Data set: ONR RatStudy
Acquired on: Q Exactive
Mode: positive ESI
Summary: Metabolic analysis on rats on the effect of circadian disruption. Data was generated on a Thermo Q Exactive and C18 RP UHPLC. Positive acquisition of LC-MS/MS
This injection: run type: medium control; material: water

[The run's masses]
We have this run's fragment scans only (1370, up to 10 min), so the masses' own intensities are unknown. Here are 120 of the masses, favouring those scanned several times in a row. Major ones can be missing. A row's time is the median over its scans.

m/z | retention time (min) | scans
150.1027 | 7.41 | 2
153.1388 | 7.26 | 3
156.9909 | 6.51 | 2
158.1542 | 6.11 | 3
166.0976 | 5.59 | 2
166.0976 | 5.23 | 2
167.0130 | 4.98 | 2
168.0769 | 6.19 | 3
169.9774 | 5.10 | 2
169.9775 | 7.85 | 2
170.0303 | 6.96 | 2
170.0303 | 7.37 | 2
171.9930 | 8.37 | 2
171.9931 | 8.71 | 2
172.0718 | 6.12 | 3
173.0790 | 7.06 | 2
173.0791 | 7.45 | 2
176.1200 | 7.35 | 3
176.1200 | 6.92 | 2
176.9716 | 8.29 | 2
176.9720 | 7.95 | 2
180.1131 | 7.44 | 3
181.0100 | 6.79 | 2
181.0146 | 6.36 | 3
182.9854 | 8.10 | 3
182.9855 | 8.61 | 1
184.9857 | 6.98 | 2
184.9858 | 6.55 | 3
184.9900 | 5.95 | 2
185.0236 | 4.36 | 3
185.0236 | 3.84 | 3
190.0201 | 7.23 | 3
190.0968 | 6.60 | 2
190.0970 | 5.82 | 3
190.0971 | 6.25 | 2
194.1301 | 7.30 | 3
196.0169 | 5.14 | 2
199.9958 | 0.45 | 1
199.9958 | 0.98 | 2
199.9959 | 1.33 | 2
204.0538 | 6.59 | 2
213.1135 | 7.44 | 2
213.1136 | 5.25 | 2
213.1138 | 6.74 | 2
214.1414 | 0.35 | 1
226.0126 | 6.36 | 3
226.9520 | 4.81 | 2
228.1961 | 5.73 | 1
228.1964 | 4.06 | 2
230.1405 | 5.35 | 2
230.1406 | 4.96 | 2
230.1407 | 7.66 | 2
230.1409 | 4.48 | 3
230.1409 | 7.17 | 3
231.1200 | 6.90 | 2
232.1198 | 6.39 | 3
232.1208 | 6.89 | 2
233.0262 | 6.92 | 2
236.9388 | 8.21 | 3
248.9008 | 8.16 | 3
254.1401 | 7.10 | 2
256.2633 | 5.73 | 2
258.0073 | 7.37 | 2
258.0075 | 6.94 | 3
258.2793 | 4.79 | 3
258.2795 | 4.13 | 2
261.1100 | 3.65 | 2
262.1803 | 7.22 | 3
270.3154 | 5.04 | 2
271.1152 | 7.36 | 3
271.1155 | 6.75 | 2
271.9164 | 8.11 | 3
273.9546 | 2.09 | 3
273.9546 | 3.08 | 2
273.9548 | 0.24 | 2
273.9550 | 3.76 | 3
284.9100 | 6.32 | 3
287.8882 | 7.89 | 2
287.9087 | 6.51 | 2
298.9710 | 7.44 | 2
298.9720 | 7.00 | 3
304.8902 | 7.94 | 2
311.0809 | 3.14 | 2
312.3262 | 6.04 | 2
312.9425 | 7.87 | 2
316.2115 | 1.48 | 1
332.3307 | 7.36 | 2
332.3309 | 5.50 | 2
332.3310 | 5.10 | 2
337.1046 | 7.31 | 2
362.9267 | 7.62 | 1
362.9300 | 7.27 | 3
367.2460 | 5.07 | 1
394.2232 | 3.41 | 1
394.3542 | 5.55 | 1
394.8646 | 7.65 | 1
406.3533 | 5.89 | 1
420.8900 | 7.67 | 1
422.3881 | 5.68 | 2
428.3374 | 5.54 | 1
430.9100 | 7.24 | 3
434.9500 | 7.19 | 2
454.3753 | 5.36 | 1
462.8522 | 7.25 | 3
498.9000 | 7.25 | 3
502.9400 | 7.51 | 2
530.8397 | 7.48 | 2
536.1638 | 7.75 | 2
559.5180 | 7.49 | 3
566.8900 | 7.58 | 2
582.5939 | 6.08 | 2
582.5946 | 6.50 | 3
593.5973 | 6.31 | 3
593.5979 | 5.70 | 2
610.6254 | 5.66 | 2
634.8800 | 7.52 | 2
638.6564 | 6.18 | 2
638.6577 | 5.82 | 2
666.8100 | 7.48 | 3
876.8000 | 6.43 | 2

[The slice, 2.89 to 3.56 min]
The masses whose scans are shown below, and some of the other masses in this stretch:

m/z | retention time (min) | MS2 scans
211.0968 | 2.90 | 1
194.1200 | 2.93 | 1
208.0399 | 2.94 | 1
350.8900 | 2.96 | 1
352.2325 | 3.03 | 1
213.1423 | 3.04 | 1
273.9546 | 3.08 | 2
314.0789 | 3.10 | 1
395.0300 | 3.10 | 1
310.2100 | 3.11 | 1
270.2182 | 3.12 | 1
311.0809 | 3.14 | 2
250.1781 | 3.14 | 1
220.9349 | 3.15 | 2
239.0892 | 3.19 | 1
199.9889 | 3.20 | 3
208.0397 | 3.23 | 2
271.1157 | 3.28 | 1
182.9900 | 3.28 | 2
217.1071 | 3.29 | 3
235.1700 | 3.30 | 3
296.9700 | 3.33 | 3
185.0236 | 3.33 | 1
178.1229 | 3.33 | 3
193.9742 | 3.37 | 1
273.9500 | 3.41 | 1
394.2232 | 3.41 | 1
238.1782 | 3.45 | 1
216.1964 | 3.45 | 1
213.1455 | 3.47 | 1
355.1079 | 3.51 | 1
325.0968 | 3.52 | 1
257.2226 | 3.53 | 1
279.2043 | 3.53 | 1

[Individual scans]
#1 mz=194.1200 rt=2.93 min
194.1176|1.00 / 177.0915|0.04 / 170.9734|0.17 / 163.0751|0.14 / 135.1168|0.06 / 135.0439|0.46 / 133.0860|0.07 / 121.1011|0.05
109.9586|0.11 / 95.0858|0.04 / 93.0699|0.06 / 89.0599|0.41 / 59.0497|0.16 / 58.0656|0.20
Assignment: Ion C11H16NO2+, likely [M+H]+ of C11H15NO2; structure open. Confidence 0.83.
Peak assignments:
  194.1176 = C11H16NO2+ precursor
  177.0915 = C11H13O2+
  163.0751 = C10H11O2+
  135.1168 = C10H15+
  135.0439 = C8H7O2+
  121.1011 = C9H13+
  95.0858 = C7H11+
  93.0699 = C7H9+
  59.0497 = C3H7O+
  58.0656 = C3H8N+
Chance of each structure for C11H15NO2 [M+H]+:
  11% 4-[2-(methylamino)propyl]benzoic acid, CNC(C)Cc1ccc(C(=O)O)cc1
  89% none of these

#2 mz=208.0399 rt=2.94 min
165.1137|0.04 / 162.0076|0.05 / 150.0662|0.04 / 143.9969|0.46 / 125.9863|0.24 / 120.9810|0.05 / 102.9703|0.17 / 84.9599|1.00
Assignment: Probably not a sample metabolite as such: calcium adduct ion, CaC7H10N3O2+. Confidence 0.80.

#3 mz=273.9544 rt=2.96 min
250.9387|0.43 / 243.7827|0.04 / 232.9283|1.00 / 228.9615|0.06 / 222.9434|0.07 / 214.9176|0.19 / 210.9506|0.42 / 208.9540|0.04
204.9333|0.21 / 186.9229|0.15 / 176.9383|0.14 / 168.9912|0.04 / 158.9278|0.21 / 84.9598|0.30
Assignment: Reads as inorganic or metal-containing ion. Confidence 0.80.

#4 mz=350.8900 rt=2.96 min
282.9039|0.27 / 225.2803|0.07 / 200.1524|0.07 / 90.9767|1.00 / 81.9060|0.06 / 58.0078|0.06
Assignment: Reads as inorganic or metal-containing ion. Confidence 0.65.

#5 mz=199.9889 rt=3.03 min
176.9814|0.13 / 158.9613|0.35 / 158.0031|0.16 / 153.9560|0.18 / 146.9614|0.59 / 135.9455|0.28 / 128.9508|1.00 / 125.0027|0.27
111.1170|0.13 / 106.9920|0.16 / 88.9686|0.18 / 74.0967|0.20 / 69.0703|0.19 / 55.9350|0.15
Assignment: Reads as inorganic or metal-containing ion. Confidence 0.80.

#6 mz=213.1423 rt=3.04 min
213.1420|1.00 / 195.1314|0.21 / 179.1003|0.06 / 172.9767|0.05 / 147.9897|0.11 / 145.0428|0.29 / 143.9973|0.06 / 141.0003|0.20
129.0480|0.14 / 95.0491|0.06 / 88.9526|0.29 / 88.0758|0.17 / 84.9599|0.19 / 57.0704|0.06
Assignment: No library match. No formula scored well. Precursor loses H2O to 195.1314. By mass alone: 57.0704 C4H9+.

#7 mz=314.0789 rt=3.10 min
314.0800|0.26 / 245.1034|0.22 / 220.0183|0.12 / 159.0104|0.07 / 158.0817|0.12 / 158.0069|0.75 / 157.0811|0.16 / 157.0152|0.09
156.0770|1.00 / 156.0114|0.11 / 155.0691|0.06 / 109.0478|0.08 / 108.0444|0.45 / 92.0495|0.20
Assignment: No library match. No formula scored well. By mass alone: 158.0817 C7H12NO3+, 92.0495 C6H6N+.

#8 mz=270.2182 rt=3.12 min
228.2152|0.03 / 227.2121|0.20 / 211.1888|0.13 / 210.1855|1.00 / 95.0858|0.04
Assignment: Ion C14H28N3O2+, likely [M+H]+ of C14H27N3O2; structure open. Confidence 0.90.
Peak assignments:
  227.2121 = C13H27N2O+
  210.1855 = C13H24NO+

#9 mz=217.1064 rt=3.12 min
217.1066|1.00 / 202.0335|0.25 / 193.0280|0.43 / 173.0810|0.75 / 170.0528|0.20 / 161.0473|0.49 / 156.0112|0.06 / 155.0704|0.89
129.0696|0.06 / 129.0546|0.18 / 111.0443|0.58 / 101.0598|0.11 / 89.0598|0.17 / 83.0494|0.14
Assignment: The ion is C10H17O5+. Confidence 0.99.
Peak assignments:
  217.1066 = C10H17O5+ precursor
  173.0810 = C8H13O4+
  155.0704 = C8H11O3+
  129.0546 = C6H9O3+
  111.0443 = C6H7O2+
  101.0598 = C5H9O2+
  89.0598 = C4H9O2+
  83.0494 = C5H7O+

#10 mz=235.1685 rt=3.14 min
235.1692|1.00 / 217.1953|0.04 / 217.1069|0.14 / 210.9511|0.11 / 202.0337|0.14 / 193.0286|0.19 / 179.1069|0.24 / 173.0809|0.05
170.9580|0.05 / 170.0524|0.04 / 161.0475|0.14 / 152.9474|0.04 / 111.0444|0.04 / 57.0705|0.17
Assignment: The ion is C15H23O2+. A better scan would help confirm this.

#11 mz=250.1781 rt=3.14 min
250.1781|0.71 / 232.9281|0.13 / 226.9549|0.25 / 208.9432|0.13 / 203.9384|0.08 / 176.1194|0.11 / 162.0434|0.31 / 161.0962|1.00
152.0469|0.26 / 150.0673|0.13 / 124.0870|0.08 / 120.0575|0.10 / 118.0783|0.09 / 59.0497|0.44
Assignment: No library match. No formula scored well. By mass alone: 59.0497 C3H7O+.

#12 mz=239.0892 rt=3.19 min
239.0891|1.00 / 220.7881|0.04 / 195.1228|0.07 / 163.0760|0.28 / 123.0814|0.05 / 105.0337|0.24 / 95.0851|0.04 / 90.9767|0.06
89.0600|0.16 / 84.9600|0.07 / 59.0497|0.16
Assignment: The ion is C10H16NaO5+. Another ion of the same compound would help confirm this. Confidence 0.97.
Peak assignments:
  239.0891 = C10H16NaO5+ precursor
  163.0760 = C10H11O2+
  123.0814 = C8H11O+
  105.0337 = C7H5O+
  95.0851 = C7H11+
  89.0600 = C4H9O2+
  59.0497 = C3H7O+

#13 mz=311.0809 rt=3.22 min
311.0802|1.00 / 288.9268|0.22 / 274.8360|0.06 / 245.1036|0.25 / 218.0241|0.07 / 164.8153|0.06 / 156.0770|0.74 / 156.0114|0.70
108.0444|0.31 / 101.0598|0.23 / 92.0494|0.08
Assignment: [M+H]+, C12H14N4O4S, Nc1ccc(S(=O)(=O)Nc2cc(OC)nc(OC)n2)cc1, Sulfadimethoxine [level 2] The spectrum does not separate it from Sulfadoxine (COc1ncnc(NS(=O)(=O)c2ccc(N)cc2)c1OC). Compound class: Benzenoids / Benzene and substituted derivatives.
Peak assignments:
  311.0802 = C12H15N4O4S+ precursor
  245.1036 = C12H13N4O2+
  218.0241 = C6H8N3O4S+
  156.0770 = C6H10N3O2+
  156.0114 = C6H6NO2S+
  108.0444 = C6H6NO+

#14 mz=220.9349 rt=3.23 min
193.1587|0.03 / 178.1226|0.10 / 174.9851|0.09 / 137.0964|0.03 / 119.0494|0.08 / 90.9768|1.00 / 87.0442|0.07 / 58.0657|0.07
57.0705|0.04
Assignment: Reads as inorganic or metal-containing ion. A better scan would help confirm this. Confidence 0.78.

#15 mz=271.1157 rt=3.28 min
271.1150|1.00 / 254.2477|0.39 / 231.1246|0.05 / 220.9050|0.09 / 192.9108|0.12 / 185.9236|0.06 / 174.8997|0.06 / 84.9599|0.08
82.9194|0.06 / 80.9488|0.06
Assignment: Reads as inorganic or metal-containing ion. A better scan would help confirm this. Confidence 0.78.

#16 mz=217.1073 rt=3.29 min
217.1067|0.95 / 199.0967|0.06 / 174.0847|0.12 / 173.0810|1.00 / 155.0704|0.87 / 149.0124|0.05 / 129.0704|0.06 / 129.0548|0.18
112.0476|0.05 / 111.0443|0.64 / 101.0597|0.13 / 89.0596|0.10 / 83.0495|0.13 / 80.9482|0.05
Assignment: The ion is C10H17O5+. Confidence 0.99.
Peak assignments:
  217.1067 = C10H17O5+ precursor
  199.0967 = C10H15O4+
  173.0810 = C8H13O4+
  155.0704 = C8H11O3+
  129.0548 = C6H9O3+
  111.0443 = C6H7O2+
  101.0597 = C5H9O2+
  89.0596 = C4H9O2+
  83.0495 = C5H7O+

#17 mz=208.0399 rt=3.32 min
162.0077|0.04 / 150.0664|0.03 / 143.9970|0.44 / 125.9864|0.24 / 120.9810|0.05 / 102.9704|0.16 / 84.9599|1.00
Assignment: Probably not a sample metabolite as such: calcium adduct ion, CaC7H10N3O2+. Confidence 0.80.

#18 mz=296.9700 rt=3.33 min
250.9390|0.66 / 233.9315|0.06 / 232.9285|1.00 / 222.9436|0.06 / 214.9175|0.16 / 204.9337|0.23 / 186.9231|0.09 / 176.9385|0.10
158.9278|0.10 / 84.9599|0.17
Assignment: Reads as inorganic or metal-containing ion. Confidence 0.80.

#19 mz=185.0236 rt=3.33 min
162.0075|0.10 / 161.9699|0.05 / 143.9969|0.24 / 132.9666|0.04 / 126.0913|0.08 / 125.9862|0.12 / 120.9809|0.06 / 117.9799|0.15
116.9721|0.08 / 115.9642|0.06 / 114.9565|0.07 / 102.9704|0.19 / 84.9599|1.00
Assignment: Reads as inorganic or metal-containing ion. Confidence 0.80.

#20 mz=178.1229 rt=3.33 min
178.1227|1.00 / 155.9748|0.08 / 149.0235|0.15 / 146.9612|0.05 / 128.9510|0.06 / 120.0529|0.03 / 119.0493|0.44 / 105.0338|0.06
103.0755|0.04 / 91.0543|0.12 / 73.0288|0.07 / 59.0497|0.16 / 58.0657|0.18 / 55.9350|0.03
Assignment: Tentatively trimethyl(phenacyl)azanium, C[N+](C)(C)CC(=O)c1ccccc1 (C11H16NO, [M]+). Confidence 0.61.
Peak assignments:
  178.1227 = C11H16NO+ precursor
  119.0493 = C8H7O+
  105.0338 = C7H5O+
  91.0543 = C7H7+
  59.0497 = C3H7O+
  58.0657 = C3H8N+
Chance of each structure for C11H16NO [M]+:
  61% trimethyl(phenacyl)azanium, C[N+](C)(C)CC(=O)c1ccccc1
  39% none of these

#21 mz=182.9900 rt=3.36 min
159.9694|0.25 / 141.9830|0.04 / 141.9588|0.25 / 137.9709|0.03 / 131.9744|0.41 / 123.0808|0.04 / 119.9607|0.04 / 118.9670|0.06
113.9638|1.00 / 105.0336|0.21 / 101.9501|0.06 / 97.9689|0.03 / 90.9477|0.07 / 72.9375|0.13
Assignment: Reads as inorganic or metal-containing ion. Confidence 0.80.

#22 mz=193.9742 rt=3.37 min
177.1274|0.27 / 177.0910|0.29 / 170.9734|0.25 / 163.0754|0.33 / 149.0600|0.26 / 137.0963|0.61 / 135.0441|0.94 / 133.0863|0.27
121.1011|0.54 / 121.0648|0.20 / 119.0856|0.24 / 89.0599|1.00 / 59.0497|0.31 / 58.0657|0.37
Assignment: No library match. No formula scored well.

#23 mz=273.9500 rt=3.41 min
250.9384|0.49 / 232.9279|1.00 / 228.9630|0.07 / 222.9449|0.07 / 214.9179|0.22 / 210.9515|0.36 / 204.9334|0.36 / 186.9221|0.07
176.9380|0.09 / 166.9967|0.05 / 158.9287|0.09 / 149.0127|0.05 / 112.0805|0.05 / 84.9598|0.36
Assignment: Reads as inorganic or metal-containing ion. Confidence 0.80.

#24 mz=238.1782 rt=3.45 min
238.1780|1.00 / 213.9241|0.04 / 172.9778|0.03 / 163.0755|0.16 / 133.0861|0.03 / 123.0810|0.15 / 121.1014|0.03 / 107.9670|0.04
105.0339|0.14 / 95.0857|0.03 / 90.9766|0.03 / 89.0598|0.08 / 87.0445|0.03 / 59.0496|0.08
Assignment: The ion is C12H25NNaO2+. Another ion of the same compound would help confirm this.

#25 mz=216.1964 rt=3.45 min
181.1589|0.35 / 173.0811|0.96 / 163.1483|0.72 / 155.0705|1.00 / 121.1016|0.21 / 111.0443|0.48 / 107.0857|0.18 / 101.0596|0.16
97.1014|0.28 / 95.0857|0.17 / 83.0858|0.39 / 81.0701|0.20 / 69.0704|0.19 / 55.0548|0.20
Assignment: Ion C12H26NO2+, likely [M+NH4]+ of C12H22O2; structure open. Confidence 0.94.
Peak assignments:
  181.1589 = C12H21O+
  163.1483 = C12H19+
  121.1016 = C9H13+
  107.0857 = C8H11+
  101.0596 = C5H9O2+
  97.1014 = C7H13+
  95.0857 = C7H11+
  83.0858 = C6H11+
  81.0701 = C6H9+
  69.0704 = C5H9+
  55.0548 = C4H7+
Chance of each structure for C12H22O2 [M+NH4]+:
  6% gamma-Dodecalactone, CCCCCCCCC1CCC(=O)O1
  5% 5-heptyl-3-methyloxolan-2-one, CCCCCCCC1CC(C)C(=O)O1
  3% 10-Methylundecan-4-olide, CC(C)CCCCCC1CCC(=O)O1
  86% none of these

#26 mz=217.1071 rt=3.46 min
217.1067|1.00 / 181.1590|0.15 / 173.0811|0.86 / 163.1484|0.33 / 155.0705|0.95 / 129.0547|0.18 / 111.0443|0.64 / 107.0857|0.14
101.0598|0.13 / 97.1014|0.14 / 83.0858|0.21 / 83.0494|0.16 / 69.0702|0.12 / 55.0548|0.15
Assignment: The ion is C10H17O5+. Confidence 0.99.
Peak assignments:
  217.1067 = C10H17O5+ precursor
  173.0811 = C8H13O4+
  155.0705 = C8H11O3+
  129.0547 = C6H9O3+
  111.0443 = C6H7O2+
  107.0857 = C8H11+
  101.0598 = C5H9O2+
  97.1014 = C7H13+
  83.0858 = C6H11+
  83.0494 = C5H7O+
  69.0702 = C5H9+
  55.0548 = C4H7+

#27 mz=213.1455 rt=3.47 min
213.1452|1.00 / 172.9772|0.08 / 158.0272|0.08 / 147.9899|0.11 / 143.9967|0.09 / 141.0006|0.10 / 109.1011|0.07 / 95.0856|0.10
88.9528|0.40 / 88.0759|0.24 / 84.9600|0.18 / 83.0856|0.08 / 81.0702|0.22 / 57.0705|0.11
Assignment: Ion formula probably C10H22NaO3+. Another ion of the same compound would help confirm this.

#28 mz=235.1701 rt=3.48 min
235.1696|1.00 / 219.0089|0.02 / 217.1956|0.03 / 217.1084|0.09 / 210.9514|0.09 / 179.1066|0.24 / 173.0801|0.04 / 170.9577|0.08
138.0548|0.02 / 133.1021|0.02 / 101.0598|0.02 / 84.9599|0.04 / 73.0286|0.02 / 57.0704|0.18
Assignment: [M+H]+ of C15H22O2, probably 3,5-Ditert-butyl-4-hydroxybenzaldehyde, CC(C)(C)c1cc(C=O)cc(C(C)(C)C)c1O. Confidence 0.75.
Peak assignments:
  235.1696 = C15H23O2+ precursor
  179.1066 = C11H15O2+
  133.1021 = C10H13+
  101.0598 = C5H9O2+
  73.0286 = C3H5O2+
  57.0704 = C4H9+
Chance of each structure for C15H22O2 [M+H]+:
  75% 3,5-Ditert-butyl-4-hydroxybenzaldehyde, CC(C)(C)c1cc(C=O)cc(C(C)(C)C)c1O
  10% 3,5-Di-tert-butylsalicylaldehyde, CC(C)(C)c1cc(C=O)c(O)c(C(C)(C)C)c1
  15% none of these

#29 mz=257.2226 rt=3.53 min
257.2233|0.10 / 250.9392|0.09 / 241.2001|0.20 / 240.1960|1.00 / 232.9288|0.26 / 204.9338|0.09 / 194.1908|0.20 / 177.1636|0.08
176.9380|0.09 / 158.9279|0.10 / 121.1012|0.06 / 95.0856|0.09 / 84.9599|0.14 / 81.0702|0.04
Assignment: The ion is C14H29N2O2+. Confidence 0.97.
Peak assignments:
  257.2233 = C14H29N2O2+ precursor
  240.1960 = C14H26NO2+
  194.1908 = C13H24N+
  177.1636 = C13H21+
  121.1012 = C9H13+
  95.0856 = C7H11+
Chance of each structure:
  23% tetradecanediamide, NC(=O)CCCCCCCCCCCCC(N)=O as [M+H]+
  5% 13-cyanotridecanoic acid, N#CCCCCCCCCCCCCC(=O)O as [M+NH4]+
  72% none of these

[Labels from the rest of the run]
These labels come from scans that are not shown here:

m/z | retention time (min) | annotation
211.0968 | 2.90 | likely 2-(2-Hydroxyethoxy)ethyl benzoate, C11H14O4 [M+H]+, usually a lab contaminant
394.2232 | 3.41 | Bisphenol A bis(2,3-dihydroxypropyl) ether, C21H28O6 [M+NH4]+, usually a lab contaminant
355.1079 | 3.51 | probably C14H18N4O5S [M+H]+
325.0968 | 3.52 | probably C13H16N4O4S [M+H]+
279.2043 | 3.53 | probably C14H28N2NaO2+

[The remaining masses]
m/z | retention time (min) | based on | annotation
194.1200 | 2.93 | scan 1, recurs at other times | probably C11H15NO2 [M+H]+ (perhaps background, or a peak's tail)
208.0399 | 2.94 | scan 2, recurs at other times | probably a calcium adduct ion (perhaps background, or a peak's tail)
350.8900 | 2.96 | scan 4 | probably an inorganic or metal-containing ion
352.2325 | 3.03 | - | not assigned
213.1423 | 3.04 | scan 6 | not assigned
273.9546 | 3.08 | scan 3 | probably an inorganic or metal-containing ion
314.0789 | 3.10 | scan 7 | not assigned
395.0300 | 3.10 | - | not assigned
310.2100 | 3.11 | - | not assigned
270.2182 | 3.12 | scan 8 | probably C14H27N3O2 [M+H]+
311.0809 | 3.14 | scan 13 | putatively Sulfadimethoxine or an isomer, C12H14N4O4S [M+H]+, often an added standard
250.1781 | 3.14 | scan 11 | not assigned
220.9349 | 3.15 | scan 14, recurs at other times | probably an inorganic or metal-containing ion (perhaps background, or a peak's tail)
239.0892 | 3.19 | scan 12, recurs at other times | probably C10H16NaO5+ (perhaps background, or a peak's tail)
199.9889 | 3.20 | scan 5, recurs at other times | probably an inorganic or metal-containing ion (perhaps background, or a peak's tail)
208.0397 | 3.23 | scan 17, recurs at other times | probably a calcium adduct ion (perhaps background, or a peak's tail)
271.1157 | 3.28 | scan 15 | probably an inorganic or metal-containing ion
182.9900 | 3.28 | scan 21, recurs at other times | probably an inorganic or metal-containing ion (perhaps background, or a peak's tail)
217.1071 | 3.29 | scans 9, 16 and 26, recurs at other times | C10H17O5+ (perhaps background, or a peak's tail)
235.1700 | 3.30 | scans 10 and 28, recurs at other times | likely 3,5-Ditert-butyl-4-hydroxybenzaldehyde, C15H22O2 [M+H]+, usually a lab contaminant (perhaps background, or a peak's tail)
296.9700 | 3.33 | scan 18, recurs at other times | probably an inorganic or metal-containing ion (perhaps background, or a peak's tail)
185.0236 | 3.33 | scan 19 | probably an inorganic or metal-containing ion
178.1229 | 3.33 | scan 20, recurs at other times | tentatively trimethyl(phenacyl)azanium, C11H16NO [M]+ (perhaps background, or a peak's tail)
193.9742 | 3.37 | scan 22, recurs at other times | not assigned (perhaps background, or a peak's tail)
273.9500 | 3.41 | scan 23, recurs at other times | probably an inorganic or metal-containing ion (perhaps background, or a peak's tail)
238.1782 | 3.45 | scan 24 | probably C12H25NNaO2+
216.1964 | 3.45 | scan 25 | probably C12H22O2 [M+NH4]+
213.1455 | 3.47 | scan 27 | tentatively C10H22NaO3+
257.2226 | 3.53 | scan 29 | C14H29N2O2+